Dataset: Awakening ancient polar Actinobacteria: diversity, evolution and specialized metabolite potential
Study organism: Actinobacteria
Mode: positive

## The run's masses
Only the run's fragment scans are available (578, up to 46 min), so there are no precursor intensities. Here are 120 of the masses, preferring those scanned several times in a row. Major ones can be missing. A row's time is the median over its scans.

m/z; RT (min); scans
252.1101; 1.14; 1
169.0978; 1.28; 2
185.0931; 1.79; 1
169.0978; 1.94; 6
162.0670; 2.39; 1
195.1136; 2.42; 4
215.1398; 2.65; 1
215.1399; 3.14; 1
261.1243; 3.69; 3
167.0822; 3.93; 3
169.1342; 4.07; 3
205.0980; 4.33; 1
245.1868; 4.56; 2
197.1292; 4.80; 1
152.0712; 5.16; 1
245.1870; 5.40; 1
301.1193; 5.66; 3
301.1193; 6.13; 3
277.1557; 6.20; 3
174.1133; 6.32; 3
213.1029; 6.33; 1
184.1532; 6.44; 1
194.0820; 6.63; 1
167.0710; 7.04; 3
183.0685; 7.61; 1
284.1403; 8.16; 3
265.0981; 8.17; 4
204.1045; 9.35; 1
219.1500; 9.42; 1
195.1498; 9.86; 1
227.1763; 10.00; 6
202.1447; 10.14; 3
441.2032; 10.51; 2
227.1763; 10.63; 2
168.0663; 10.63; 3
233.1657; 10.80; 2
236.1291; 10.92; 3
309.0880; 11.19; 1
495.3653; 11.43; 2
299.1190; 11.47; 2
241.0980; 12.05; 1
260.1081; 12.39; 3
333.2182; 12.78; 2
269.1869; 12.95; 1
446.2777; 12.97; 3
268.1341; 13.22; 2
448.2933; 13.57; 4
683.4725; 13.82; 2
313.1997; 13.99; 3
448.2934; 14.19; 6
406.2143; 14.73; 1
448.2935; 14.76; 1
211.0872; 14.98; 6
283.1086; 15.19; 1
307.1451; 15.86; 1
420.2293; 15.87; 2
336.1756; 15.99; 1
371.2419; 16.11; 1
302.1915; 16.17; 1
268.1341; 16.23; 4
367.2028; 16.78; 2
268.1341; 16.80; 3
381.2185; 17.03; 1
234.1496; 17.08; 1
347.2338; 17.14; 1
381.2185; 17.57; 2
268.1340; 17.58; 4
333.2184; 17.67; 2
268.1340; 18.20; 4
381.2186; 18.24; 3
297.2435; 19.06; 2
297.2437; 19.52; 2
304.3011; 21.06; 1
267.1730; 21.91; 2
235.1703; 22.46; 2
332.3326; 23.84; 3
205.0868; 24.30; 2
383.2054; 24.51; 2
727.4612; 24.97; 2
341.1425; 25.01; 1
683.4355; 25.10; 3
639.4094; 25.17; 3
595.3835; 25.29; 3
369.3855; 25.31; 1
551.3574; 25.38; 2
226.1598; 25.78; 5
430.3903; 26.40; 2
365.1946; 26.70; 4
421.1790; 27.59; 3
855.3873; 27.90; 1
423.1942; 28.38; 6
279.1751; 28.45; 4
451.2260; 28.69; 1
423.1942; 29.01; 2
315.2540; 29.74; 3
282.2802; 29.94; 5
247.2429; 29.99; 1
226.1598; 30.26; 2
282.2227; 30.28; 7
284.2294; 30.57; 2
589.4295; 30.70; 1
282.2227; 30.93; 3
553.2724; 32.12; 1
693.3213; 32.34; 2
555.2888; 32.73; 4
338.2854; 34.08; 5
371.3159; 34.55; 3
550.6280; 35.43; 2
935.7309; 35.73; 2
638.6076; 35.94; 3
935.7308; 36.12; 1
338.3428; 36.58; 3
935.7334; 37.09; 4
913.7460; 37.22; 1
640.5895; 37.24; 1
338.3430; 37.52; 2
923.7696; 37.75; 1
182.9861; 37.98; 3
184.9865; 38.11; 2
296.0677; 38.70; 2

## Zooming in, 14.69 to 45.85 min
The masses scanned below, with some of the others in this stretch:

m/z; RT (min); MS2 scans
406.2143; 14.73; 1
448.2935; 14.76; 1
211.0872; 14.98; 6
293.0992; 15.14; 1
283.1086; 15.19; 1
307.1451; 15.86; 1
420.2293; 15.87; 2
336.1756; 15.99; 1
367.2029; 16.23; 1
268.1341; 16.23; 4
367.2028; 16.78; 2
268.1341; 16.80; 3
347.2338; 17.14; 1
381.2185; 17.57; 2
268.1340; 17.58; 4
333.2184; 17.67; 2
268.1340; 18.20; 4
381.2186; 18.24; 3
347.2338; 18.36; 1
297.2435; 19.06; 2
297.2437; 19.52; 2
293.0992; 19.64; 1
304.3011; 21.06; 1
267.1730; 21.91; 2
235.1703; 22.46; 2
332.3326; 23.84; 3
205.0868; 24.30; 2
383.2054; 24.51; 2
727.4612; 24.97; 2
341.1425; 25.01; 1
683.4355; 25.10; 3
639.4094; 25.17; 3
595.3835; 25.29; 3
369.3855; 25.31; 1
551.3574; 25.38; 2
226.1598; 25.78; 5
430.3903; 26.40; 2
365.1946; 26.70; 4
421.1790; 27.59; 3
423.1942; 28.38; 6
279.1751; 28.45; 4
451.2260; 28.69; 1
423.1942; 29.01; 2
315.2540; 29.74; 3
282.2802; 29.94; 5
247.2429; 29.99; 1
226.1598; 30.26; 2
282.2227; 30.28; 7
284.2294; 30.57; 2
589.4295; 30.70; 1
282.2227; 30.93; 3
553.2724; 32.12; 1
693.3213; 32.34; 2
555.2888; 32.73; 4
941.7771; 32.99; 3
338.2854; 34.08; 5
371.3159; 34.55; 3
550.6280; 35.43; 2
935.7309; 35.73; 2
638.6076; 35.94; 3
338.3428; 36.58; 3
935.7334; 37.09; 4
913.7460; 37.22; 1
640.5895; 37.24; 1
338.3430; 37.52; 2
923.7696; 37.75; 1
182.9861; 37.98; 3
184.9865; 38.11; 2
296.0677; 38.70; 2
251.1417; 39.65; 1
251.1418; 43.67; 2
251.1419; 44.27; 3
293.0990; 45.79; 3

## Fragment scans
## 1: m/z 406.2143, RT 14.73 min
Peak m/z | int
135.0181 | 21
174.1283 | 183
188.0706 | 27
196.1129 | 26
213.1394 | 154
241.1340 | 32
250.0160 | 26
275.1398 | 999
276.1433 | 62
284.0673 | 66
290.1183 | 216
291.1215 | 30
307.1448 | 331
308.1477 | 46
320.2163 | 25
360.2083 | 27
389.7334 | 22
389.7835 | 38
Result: Likely formula C24H27N3O3 ([M+H]+, ion C24H28N3O3+). Confidence 0.93.
Annotated peaks:
  m/z 307.1448 C19H19N2O2+
  m/z 290.1183 C19H16NO2+
  m/z 275.1398 C15H19N2O3+
  m/z 213.1394 C14H17N2+
  m/z 174.1283 C12H16N+
Candidates for C24H27N3O3 [M+H]+, with the chance of each:
  CC(C)C(NC(=O)C1Cc2c([nH]c3ccccc23)C(Cc2ccccc2)N1)C(=O)O (in silico) (0.16)
  CC(C)C1NC(C(=O)NC(Cc2ccccc2)C(=O)O)Cc2c1[nH]c1ccccc21 (in silico) (0.03)
  something else (0.81)

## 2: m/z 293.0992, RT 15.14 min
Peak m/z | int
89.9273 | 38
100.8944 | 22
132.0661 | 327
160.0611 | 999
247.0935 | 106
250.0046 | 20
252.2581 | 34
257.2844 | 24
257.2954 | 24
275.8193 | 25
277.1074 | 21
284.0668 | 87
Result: Best ion formula, uncertain: C10H17N2O8+. The call may need more than this one scan. Confidence 0.66.
Annotated peaks:
  m/z 247.0935 C9H15N2O6+
  m/z 160.0611 C6H10NO4+
  m/z 132.0661 C5H10NO3+
Candidates for C10H16N2O8 [M+H]+, with the chance of each:
  EDTA, O=C(O)CN(CCN(CC(=O)O)CC(=O)O)CC(=O)O (0.48)
  something else (0.52)

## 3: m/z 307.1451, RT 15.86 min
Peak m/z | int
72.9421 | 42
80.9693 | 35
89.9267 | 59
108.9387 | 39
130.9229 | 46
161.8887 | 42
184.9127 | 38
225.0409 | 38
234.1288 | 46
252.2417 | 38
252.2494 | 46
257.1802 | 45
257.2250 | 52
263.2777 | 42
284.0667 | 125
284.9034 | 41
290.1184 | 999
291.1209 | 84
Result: Best ion formula, uncertain: C19H19N2O2+. May be an in-source fragment. Confidence 0.81.
Annotated peaks:
  m/z 290.1184 C19H16NO2+
  m/z 234.1288 C17H16N+

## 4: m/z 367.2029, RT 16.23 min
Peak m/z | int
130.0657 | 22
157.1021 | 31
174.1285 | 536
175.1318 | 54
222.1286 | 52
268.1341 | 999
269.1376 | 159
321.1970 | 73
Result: Likely formula C22H26N2O3 ([M+H]+, ion C22H27N2O3+). Confidence 0.98. Class: Carboxylic acids and derivatives.
Annotated peaks:
  m/z 321.1970 C21H25N2O+
  m/z 268.1341 C17H18NO2+
  m/z 222.1286 C16H16N+
  m/z 174.1285 C12H16N+
Candidates for C22H26N2O3 [M+H]+, with the chance of each:
  O=C(O)C(Cc1ccccc1)NC(Cc1ccccc1)C(=O)N1CCCC1 (in silico) (0.11)
  CC(C)C(N)C(=O)N1Cc2ccccc2CC1C(=O)OCc1ccccc1 (0.05)
  something else (0.84)

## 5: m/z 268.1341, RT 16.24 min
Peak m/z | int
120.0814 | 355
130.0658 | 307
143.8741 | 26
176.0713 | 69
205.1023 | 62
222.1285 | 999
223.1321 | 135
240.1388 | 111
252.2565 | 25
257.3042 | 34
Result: Best ion formula, uncertain: C17H18NO2+. Confidence 0.90.
Annotated peaks:
  m/z 240.1388 C16H18NO+
  m/z 222.1285 C16H16N+
  m/z 205.1023 C16H13+
  m/z 176.0713 C10H10NO2+
  m/z 130.0658 C9H8N+
  m/z 120.0814 C8H10N+

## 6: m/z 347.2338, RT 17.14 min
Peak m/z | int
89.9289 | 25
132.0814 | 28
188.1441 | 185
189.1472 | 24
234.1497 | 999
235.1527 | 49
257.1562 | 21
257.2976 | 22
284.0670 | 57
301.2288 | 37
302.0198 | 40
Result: Likely formula C20H30N2O3 ([M+H]+, ion C20H31N2O3+). Confidence 0.96. Class: Carboxylic acids and derivatives.
Annotated peaks:
  m/z 234.1497 C14H20NO2+
  m/z 188.1441 C13H18N+
Candidates for C20H30N2O3 [M+H]+, with the chance of each:
  CC(C)CC(NC(Cc1ccccc1)C(=O)N1CCCCC1)C(=O)O (in silico) (0.11)
  something else (0.89)

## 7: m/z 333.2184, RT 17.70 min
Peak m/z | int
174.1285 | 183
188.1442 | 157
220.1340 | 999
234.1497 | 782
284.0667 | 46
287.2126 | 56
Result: Likely formula C19H28N2O3 ([M+H]+, ion C19H29N2O3+). Confidence 0.80. Class: Carboxylic acids and derivatives.
Annotated peaks:
  m/z 287.2126 C18H27N2O+
  m/z 234.1497 C14H20NO2+
  m/z 220.1340 C13H18NO2+
  m/z 188.1442 C13H18N+
  m/z 174.1285 C12H16N+

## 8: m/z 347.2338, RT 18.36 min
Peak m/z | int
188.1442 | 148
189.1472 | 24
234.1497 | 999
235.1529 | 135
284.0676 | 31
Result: Likely formula C20H30N2O3 ([M+H]+, ion C20H31N2O3+). Confidence 0.97. Class: Carboxylic acids and derivatives.
Annotated peaks:
  m/z 234.1497 C14H20NO2+
  m/z 188.1442 C13H18N+
Candidates for C20H30N2O3 [M+H]+, with the chance of each:
  CC(C)CC(NC(Cc1ccccc1)C(=O)N1CCCCC1)C(=O)O (in silico) (0.11)
  something else (0.89)

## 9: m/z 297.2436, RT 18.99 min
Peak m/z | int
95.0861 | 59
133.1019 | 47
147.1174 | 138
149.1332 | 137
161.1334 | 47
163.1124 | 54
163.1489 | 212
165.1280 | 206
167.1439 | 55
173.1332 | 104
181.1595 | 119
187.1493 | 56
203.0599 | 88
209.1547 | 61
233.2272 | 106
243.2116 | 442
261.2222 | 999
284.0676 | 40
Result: Ion formula C18H33O3+; adduct and structure open. Confidence 1.00.
Annotated peaks:
  m/z 261.2222 C18H29O+
  m/z 243.2116 C18H27+
  m/z 233.2272 C17H29+
  m/z 209.1547 C13H21O2+
  m/z 181.1595 C12H21O+
  m/z 167.1439 C11H19O+
  m/z 165.1280 C11H17O+
  m/z 163.1489 C12H19+
  m/z 163.1124 C11H15O+
  m/z 161.1334 C12H17+
  m/z 149.1332 C11H17+
  m/z 147.1174 C11H15+
  m/z 133.1019 C10H13+
  m/z 95.0861 C7H11+

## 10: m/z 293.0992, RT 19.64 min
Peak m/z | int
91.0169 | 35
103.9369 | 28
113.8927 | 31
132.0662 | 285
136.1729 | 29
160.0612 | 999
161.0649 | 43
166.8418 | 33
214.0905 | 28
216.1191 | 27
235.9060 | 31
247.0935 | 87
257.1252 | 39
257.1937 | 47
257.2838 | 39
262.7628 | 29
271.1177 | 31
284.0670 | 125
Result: Best ion formula, uncertain: C10H17N2O8+. The call may need more than this one scan. Confidence 0.64.
Annotated peaks:
  m/z 247.0935 C9H15N2O6+
  m/z 160.0612 C6H10NO4+
  m/z 132.0662 C5H10NO3+
Candidates for C10H16N2O8 [M+H]+, with the chance of each:
  EDTA, O=C(O)CN(CCN(CC(=O)O)CC(=O)O)CC(=O)O (0.42)
  something else (0.58)

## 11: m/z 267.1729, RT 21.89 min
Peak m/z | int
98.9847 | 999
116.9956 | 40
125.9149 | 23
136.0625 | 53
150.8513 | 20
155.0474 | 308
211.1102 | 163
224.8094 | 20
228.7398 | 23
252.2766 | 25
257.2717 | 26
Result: Likely Tributyl phosphate, CCCCOP(=O)(OCCCC)OCCCC (C12H27O4P, [M+H]+). Confidence 0.72. Class: Organic phosphoric acids and derivatives. A better scan would help confirm this.
Annotated peaks:
  m/z 211.1102 C8H20O4P+ from *OP(=O)(OCCCC)OCCCC
  m/z 155.0474 C4H12O4P+
  m/z 98.9847 H4O4P+
Candidates for C12H27O4P [M+H]+, with the chance of each:
  Tributyl phosphate, CCCCOP(=O)(OCCCC)OCCCC (0.72)
  Triisobutyl phosphate, CC(C)COP(=O)(OCC(C)C)OCC(C)C (0.05)
  something else (0.23)

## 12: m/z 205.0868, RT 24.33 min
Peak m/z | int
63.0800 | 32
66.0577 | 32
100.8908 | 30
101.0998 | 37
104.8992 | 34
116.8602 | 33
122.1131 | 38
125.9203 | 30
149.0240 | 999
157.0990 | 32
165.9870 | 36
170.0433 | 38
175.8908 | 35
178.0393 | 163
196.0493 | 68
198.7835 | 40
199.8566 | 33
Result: Ion formula C12H13O3+; adduct and structure open. Confidence 0.94.
Annotated peaks:
  m/z 149.0240 C8H5O3+

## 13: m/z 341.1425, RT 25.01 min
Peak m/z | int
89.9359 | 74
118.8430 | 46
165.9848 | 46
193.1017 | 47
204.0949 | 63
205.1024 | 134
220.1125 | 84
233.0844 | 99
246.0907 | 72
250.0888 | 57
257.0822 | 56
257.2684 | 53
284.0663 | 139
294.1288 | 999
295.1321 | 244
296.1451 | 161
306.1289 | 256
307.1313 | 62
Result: Tentative formulas, best first: C19H22N2O2P+ 0.72. The first would be C19H21N2O2P as [M+H]+. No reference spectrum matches.

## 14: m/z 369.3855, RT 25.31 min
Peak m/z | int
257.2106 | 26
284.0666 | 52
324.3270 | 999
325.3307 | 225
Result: Mass differences fit C2H7N to 324.3270. Tentative formulas, best first: C23H49N2O+ 0.16. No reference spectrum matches.

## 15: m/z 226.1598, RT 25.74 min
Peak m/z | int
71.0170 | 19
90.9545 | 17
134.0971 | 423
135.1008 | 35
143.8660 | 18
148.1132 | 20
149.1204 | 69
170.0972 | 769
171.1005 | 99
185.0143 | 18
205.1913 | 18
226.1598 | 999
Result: Ion formula C16H20N+; adduct and structure open. Confidence 1.00. Class: Benzene and substituted derivatives.
Annotated peaks:
  m/z 226.1598 C16H20N+ precursor
  m/z 170.0972 C12H12N+
  m/z 134.0971 C9H12N+

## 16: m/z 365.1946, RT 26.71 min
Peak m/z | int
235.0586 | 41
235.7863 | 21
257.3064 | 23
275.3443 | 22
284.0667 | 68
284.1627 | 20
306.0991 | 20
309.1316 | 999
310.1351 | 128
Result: Likely formula C18H30O6 ([M+Na]+, ion C18H30NaO6+). Confidence 0.95.
Annotated peaks:
  m/z 309.1316 C14H22NaO6+
  m/z 235.0586 C10H12NaO5+
Candidates for C18H30O6 [M+Na]+, with the chance of each:
  tributyl (Z)-prop-1-ene-1,2,3-tricarboxylate, CCCCOC(=O)C=C(CC(=O)OCCCC)C(=O)OCCCC (0.32)
  tris(2-methylpropyl) (E)-prop-1-ene-1,2,3-tricarboxylate, CC(C)COC(=O)C=C(CC(=O)OCC(C)C)C(=O)OCC(C)C (0.08)
  tributyl cyclopropane-1,2,3-tricarboxylate, CCCCOC(=O)C1C(C(=O)OCCCC)C1C(=O)OCCCC (0.07)
  tris(2-methylpropyl) cyclopropane-1,2,3-tricarboxylate, CC(C)COC(=O)C1C(C(=O)OCC(C)C)C1C(=O)OCC(C)C (0.03)
  something else (0.50)

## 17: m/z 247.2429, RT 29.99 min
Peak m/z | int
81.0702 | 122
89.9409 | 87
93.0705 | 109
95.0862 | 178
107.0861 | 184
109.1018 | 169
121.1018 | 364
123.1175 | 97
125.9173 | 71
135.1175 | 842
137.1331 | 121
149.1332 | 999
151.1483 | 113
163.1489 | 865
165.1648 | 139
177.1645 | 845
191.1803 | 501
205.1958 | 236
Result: Ion formula C18H31+; adduct and structure open. May be an in-source fragment. Confidence 1.00.
Annotated peaks:
  m/z 205.1958 C15H25+
  m/z 191.1803 C14H23+
  m/z 177.1645 C13H21+
  m/z 165.1648 C12H21+
  m/z 163.1489 C12H19+
  m/z 151.1483 C11H19+
  m/z 149.1332 C11H17+
  m/z 137.1331 C10H17+
  m/z 135.1175 C10H15+
  m/z 123.1175 C9H15+
  m/z 121.1018 C9H13+
  m/z 109.1018 C8H13+
  m/z 107.0861 C8H11+
  m/z 95.0862 C7H11+
  m/z 93.0705 C7H9+
  m/z 81.0702 C6H9+

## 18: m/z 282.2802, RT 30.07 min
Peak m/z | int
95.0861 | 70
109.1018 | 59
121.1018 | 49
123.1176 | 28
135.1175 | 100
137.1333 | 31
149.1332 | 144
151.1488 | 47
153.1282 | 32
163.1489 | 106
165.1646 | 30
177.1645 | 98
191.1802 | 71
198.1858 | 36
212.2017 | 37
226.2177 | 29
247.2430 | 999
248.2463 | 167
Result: Ion formula C18H36NO+; adduct and structure open. Confidence 1.00. Class: Fatty Acyls.
Annotated peaks:
  m/z 247.2430 C18H31+
  m/z 151.1488 C11H19+
  m/z 149.1332 C11H17+
  m/z 135.1175 C10H15+
  m/z 121.1018 C9H13+
  m/z 109.1018 C8H13+
  m/z 95.0861 C7H11+

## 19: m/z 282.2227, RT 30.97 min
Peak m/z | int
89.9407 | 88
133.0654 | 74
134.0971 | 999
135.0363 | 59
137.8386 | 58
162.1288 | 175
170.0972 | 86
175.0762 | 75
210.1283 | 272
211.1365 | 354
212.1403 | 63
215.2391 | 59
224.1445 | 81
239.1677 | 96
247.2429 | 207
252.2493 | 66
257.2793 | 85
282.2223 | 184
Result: Likely formula C20H27N ([M+H]+, ion C20H28N+). Confidence 0.88.
Annotated peaks:
  m/z 282.2223 C20H28N+ precursor
  m/z 224.1445 C16H18N+
  m/z 211.1365 C15H17N+•
  m/z 210.1283 C15H16N+
  m/z 170.0972 C12H12N+
  m/z 162.1288 C11H16N+
  m/z 134.0971 C9H12N+

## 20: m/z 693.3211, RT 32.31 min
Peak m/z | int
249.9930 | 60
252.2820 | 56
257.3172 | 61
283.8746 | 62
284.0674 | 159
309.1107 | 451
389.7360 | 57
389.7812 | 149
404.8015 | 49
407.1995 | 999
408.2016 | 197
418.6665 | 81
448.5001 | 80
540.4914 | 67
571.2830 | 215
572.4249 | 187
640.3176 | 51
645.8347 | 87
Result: Best ion formula, uncertain: C42H41N6O4+. Confidence 0.56.
Annotated peaks:
  m/z 571.2830 C35H35N6O2+
  m/z 407.1995 C25H23N6+
  m/z 309.1107 C15H13N6O2+

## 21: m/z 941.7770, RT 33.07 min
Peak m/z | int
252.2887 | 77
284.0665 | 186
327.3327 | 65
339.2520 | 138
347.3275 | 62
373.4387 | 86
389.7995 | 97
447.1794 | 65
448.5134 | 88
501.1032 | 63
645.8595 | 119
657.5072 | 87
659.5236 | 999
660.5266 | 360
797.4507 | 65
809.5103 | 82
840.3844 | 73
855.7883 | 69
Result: Best ion formula, uncertain: C57H106NaO8+.
Annotated peaks:
  m/z 657.5072 C39H70NaO6+
  m/z 339.2520 C18H36NaO4+

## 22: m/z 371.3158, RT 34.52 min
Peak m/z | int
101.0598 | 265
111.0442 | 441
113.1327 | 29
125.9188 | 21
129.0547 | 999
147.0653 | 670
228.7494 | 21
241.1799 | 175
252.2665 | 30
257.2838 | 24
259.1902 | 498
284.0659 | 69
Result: C22H42O4, [M+H]+: Di(2-ethylhexyl) adipate or an isomer (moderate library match). CCCCC(CC)COC(=O)CCCCC(=O)OCC(CC)CCCC. Belongs to Lipids and lipid-like molecules / Fatty Acyls.
Annotated peaks:
  m/z 259.1902 C14H27O4+
  m/z 241.1799 C14H25O3+
  m/z 147.0653 C6H11O4+
  m/z 129.0547 C6H9O3+
  m/z 111.0442 C6H7O2+
  m/z 101.0598 C5H9O2+

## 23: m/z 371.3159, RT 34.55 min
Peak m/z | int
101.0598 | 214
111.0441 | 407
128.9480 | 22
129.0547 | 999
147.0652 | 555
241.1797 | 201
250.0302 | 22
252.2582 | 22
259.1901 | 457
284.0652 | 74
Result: Tentative: Di(2-ethylhexyl) adipate (C22H42O4, [M+H]+), CCCCC(CC)COC(=O)CCCCC(=O)OCC(CC)CCCC, or a close isomer. (Fatty Acyls).
Annotated peaks:
  m/z 259.1901 C14H27O4+
  m/z 241.1797 C14H25O3+
  m/z 147.0652 C6H11O4+
  m/z 129.0547 C6H9O3+
  m/z 111.0441 C6H7O2+
  m/z 101.0598 C5H9O2+

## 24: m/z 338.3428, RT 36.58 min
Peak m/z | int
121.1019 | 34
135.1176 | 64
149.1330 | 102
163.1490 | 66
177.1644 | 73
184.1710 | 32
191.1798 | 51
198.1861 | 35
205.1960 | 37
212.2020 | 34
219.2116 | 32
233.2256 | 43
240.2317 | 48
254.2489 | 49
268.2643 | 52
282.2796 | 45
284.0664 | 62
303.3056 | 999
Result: Ion formula C22H44NO+; adduct and structure open. Confidence 1.00.
Annotated peaks:
  m/z 303.3056 C22H39+
  m/z 282.2796 C18H36NO+
  m/z 268.2643 C17H34NO+
  m/z 254.2489 C16H32NO+
  m/z 240.2317 C15H30NO+
  m/z 177.1644 C13H21+
  m/z 163.1490 C12H19+
  m/z 149.1330 C11H17+
  m/z 135.1176 C10H15+

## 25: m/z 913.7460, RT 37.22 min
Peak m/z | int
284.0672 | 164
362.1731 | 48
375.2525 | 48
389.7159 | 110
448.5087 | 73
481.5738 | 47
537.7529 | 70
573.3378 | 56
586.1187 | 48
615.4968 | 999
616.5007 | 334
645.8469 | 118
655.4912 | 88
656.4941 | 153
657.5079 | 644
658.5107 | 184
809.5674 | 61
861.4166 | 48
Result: Best ion formula, uncertain: C55H102NaO8+. Confidence 0.61.
Annotated peaks:
  m/z 657.5079 C39H70NaO6+
  m/z 655.4912 C39H68NaO6+
  m/z 615.4968 C37H68NaO5+

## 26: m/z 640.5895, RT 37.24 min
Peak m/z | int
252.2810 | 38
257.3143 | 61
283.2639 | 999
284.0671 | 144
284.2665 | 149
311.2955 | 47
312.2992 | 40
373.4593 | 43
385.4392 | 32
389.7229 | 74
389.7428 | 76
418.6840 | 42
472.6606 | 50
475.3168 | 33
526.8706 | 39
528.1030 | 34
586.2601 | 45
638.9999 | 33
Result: Best ion formula, uncertain: C39H78NO5+. Confidence 0.87.
Annotated peaks:
  m/z 311.2955 C20H39O2+
  m/z 283.2639 C18H35O2+

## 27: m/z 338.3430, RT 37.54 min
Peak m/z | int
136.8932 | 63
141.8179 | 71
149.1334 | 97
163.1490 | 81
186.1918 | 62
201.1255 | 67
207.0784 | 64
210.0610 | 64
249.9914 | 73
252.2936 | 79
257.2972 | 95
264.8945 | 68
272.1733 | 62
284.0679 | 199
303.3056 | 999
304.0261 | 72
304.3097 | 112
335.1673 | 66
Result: Ion formula C22H44NO+; adduct and structure open. Confidence 0.94.
Annotated peaks:
  m/z 303.3056 C22H39+
  m/z 163.1490 C12H19+
  m/z 149.1334 C11H17+

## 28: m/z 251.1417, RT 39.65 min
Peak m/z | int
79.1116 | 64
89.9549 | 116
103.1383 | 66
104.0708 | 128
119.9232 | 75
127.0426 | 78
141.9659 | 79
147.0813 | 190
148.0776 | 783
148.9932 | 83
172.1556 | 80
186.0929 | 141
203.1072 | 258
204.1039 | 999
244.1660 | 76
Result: Fragments with one fitting formula: 172.1556 C7H18N5+, 104.0708 C4H10NO2+. Formula: undetermined. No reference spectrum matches.

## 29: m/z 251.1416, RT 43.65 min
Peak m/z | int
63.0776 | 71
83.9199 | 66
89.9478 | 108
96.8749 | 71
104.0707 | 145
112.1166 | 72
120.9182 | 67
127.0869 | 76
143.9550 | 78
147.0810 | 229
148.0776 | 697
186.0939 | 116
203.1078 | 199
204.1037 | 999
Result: Fragments with one fitting formula: 104.0707 C4H10NO2+. Formula: undetermined. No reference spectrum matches.

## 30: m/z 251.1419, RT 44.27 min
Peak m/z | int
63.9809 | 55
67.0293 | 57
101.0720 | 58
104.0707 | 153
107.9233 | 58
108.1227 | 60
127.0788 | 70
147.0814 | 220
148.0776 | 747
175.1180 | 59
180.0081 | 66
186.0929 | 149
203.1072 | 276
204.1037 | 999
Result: Fragments with one fitting formula: 104.0707 C4H10NO2+. Formula: undetermined. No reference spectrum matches.

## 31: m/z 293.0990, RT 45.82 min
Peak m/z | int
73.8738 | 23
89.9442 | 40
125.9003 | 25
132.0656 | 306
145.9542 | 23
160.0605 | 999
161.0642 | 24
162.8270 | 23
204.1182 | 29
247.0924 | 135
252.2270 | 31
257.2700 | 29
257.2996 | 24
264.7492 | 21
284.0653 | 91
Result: Best ion formula, uncertain: C10H17N2O8+. The call may need more than this one scan. Confidence 0.67.
Annotated peaks:
  m/z 247.0924 C9H15N2O6+
  m/z 160.0605 C6H10NO4+
  m/z 132.0656 C5H10NO3+
Candidates for C10H16N2O8 [M+H]+, with the chance of each:
  EDTA, O=C(O)CN(CCN(CC(=O)O)CC(=O)O)CC(=O)O (0.48)
  something else (0.52)

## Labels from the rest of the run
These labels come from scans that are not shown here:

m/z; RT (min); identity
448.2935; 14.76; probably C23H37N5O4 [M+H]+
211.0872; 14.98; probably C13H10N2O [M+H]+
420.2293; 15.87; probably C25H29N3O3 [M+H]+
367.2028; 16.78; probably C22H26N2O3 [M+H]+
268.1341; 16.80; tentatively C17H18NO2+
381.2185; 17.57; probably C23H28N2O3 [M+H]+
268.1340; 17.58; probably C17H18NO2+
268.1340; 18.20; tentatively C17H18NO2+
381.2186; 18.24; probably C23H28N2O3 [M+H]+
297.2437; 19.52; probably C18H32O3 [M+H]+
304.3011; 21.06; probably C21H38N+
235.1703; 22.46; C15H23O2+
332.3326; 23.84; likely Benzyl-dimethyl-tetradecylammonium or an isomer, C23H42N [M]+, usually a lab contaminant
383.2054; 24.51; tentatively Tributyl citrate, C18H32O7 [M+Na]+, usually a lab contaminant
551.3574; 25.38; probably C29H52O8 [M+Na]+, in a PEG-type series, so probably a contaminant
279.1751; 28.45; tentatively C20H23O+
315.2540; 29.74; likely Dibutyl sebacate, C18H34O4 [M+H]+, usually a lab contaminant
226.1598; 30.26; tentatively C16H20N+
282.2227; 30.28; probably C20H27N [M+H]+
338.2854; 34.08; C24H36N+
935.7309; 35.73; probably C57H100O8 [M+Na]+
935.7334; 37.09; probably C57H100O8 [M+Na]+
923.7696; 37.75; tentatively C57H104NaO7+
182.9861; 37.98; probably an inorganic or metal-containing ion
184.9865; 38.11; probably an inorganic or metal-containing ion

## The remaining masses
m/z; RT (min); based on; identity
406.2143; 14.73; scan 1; probably C24H27N3O3 [M+H]+
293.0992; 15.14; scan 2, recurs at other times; tentatively C10H17N2O8+ (perhaps background, or a peak's tail)
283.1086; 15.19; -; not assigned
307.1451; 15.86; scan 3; tentatively C19H19N2O2+
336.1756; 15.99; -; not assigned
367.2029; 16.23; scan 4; probably C22H26N2O3 [M+H]+
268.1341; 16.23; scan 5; tentatively C17H18NO2+
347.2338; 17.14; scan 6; probably C20H30N2O3 [M+H]+
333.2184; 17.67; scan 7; probably C19H28N2O3 [M+H]+
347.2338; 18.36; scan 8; probably C20H30N2O3 [M+H]+
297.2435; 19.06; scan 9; C18H33O3+
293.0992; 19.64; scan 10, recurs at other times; tentatively C10H17N2O8+ (perhaps background, or a peak's tail)
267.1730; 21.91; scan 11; likely Tributyl phosphate, C12H27O4P [M+H]+, usually a lab contaminant
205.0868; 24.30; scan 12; C12H13O3+
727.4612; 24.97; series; probably a PEG-type polymer or detergent, one of a series 44.026 Da apart in neutral mass
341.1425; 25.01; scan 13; not assigned
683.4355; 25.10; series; probably a PEG-type polymer or detergent, one of a series 44.026 Da apart in neutral mass
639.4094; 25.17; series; probably a PEG-type polymer or detergent, one of a series 44.026 Da apart in neutral mass
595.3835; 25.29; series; probably a PEG-type polymer or detergent, one of a series 44.026 Da apart in neutral mass
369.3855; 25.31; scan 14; not assigned
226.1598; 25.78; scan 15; C16H20N+
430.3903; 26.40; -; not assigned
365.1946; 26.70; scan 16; probably C18H30O6 [M+Na]+
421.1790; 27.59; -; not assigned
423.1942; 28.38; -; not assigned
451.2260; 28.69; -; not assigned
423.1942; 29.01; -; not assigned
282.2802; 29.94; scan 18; C18H36NO+
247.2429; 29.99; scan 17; C18H31+
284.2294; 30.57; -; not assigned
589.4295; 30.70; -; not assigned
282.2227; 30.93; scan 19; probably C20H27N [M+H]+
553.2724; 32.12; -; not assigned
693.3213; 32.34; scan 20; tentatively C42H41N6O4+
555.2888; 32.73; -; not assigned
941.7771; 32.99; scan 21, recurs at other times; tentatively C57H106NaO8+ (perhaps background, or a peak's tail)
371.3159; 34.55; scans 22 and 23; tentatively Di(2-ethylhexyl) adipate or an isomer, C22H42O4 [M+H]+, usually a lab contaminant
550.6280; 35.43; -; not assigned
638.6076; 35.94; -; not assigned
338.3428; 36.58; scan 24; C22H44NO+
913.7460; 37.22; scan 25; tentatively C55H102NaO8+
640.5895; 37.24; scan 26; tentatively C39H78NO5+
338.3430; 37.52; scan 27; C22H44NO+
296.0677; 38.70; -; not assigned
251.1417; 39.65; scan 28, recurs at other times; not assigned (perhaps background, or a peak's tail)
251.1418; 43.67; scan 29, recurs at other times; not assigned (perhaps background, or a peak's tail)
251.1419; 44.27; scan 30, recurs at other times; not assigned (perhaps background, or a peak's tail)
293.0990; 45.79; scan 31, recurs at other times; tentatively C10H17N2O8+ (perhaps background, or a peak's tail)